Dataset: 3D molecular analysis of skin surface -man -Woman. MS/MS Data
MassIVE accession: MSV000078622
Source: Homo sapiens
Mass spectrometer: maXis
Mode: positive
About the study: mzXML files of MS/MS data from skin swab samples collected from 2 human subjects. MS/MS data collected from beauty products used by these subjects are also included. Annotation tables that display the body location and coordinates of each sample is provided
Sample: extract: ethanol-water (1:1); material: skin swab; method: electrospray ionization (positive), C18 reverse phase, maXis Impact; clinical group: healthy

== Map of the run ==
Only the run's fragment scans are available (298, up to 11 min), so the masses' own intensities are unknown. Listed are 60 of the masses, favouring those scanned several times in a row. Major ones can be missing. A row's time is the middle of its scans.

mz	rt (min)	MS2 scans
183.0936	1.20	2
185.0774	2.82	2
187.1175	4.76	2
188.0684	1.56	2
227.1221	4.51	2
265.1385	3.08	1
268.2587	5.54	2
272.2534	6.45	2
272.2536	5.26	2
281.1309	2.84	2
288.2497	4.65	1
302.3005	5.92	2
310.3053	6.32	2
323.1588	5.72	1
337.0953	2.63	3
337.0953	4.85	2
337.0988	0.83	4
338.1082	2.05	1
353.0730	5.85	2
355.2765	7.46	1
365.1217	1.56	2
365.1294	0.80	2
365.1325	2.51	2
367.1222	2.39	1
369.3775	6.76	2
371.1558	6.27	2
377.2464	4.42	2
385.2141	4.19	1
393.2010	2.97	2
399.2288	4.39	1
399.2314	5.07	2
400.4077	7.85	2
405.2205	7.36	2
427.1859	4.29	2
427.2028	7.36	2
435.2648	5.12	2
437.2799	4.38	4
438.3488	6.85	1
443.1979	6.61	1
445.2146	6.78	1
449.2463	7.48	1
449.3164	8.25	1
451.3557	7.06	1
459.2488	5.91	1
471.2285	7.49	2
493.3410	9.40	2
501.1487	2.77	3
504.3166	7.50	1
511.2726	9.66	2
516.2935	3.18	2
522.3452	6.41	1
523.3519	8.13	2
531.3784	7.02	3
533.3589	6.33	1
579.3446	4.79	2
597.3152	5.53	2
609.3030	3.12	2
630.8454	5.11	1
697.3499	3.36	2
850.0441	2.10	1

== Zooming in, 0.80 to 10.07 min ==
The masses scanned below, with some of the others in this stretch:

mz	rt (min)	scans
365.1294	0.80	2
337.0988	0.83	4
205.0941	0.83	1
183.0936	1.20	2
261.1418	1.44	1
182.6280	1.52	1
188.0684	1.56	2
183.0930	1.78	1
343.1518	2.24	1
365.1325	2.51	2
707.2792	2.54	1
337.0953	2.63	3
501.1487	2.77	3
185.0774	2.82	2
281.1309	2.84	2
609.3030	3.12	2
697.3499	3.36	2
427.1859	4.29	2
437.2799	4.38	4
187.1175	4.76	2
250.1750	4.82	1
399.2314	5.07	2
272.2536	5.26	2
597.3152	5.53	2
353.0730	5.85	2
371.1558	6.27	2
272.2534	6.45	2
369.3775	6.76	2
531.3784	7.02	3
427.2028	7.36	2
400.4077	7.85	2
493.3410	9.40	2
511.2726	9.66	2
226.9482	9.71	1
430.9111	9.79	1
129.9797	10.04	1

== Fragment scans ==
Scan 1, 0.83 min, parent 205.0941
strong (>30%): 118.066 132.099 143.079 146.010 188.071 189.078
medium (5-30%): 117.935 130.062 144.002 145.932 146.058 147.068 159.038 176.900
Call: Ion formula probably C6H13N4O4+. A better scan would help confirm this. Some main peaks are unassigned, so the spectrum may be mixed.

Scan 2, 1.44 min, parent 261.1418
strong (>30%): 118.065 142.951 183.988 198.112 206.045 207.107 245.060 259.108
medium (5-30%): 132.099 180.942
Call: Ion formula probably C11H21N2O5+. A better scan would help confirm this.

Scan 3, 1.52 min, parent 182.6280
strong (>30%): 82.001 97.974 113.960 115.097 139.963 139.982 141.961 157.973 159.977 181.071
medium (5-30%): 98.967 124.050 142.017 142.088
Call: Likely inorganic or metal-containing ion. (p = 0.65)

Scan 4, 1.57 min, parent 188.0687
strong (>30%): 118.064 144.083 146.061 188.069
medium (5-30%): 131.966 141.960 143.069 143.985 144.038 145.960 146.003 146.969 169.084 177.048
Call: Composition C11H10NO2+; not identified further. A better scan would help confirm this. Some main peaks are unassigned, so the spectrum may be mixed.

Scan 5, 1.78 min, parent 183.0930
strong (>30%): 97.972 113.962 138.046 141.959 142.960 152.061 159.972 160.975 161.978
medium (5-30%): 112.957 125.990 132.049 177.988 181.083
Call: Likely inorganic or metal-containing ion. A better scan would help confirm this. (p = 0.72)

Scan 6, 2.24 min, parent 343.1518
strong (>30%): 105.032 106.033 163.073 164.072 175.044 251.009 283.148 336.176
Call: Likely Di(propylene glycol) dibenzoate, CC(COCC(C)OC(=O)c1ccccc1)OC(=O)c1ccccc1 (C20H22O5, [M+H]+). Some main peaks are unassigned, so the spectrum may be mixed.

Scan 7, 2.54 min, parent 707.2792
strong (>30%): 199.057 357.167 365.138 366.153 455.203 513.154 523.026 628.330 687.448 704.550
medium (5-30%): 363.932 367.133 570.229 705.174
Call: Tentatively Di(propylene glycol) dibenzoate, CC(COCC(C)OC(=O)c1ccccc1)OC(=O)c1ccccc1 or a related isomer (C20H22O5, [2M+Na]+). Another ion of the same compound would help confirm this. (p = 0.56).
Peak assignments:
199.057 C7H12NaO5+

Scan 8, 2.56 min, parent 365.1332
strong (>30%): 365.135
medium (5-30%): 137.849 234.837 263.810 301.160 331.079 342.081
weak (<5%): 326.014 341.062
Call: Elutes with scan 7, and the two masses fit one molecule, C20H22O5, as [2M+Na]+ there and [M+Na]+ here. The ion is then C20H22NaO5+.

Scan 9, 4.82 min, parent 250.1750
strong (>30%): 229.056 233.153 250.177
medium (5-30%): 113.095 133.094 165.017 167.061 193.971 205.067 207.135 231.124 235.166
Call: Ion formula probably C13H25NNaO2+. Another ion of the same compound would help confirm this.

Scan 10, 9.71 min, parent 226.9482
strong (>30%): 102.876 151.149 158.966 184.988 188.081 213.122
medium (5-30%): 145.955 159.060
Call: Likely inorganic or metal-containing ion. A better scan would help confirm this. (p = 0.77)

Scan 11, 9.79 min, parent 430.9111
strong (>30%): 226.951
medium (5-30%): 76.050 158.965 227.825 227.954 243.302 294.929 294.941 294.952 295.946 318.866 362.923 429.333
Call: Likely salt cluster ion. (p = 0.65)

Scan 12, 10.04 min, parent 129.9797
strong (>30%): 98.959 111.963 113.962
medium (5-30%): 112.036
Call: Likely inorganic or metal-containing ion. (p = 0.65)

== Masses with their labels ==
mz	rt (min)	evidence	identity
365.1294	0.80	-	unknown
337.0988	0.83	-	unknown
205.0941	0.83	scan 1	tentatively C6H13N4O4+ (the spectrum may be mixed)
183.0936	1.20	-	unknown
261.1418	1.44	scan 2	tentatively C11H21N2O5+
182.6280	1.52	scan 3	probably an inorganic or metal-containing ion
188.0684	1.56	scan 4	probably C11H10NO2+ (the spectrum may be mixed)
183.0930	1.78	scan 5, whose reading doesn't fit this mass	unknown
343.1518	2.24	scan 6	likely Di(propylene glycol) dibenzoate, C20H22O5 [M+H]+ (the spectrum may be mixed), usually a lab contaminant
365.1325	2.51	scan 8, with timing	probably [M+Na]+ of the molecule that gives 707.2792 (tentatively Di(propylene glycol) dibenzoate or an isomer), usually a lab contaminant
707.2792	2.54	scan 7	tentatively Di(propylene glycol) dibenzoate or an isomer, C20H22O5 [2M+Na]+, usually a lab contaminant
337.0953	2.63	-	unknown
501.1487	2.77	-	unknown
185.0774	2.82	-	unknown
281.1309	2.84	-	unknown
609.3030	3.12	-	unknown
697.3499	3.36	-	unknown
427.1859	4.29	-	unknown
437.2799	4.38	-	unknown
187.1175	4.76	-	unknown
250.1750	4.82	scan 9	tentatively C13H25NNaO2+
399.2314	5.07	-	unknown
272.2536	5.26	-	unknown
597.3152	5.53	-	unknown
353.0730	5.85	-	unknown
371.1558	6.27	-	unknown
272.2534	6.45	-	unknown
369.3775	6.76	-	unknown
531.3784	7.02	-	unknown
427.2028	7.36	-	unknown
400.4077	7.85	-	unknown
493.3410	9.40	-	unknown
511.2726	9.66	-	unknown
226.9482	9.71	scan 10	probably an inorganic or metal-containing ion
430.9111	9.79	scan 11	probably a salt cluster ion
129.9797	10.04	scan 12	probably an inorganic or metal-containing ion

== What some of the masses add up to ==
- At 2.54 min, 2 masses probably come from one molecule, tentatively Di(propylene glycol) dibenzoate or an isomer (C20H22O5), usually a lab contaminant: 707.2792 [2M+Na]+ and 365.1325 [M+Na]+.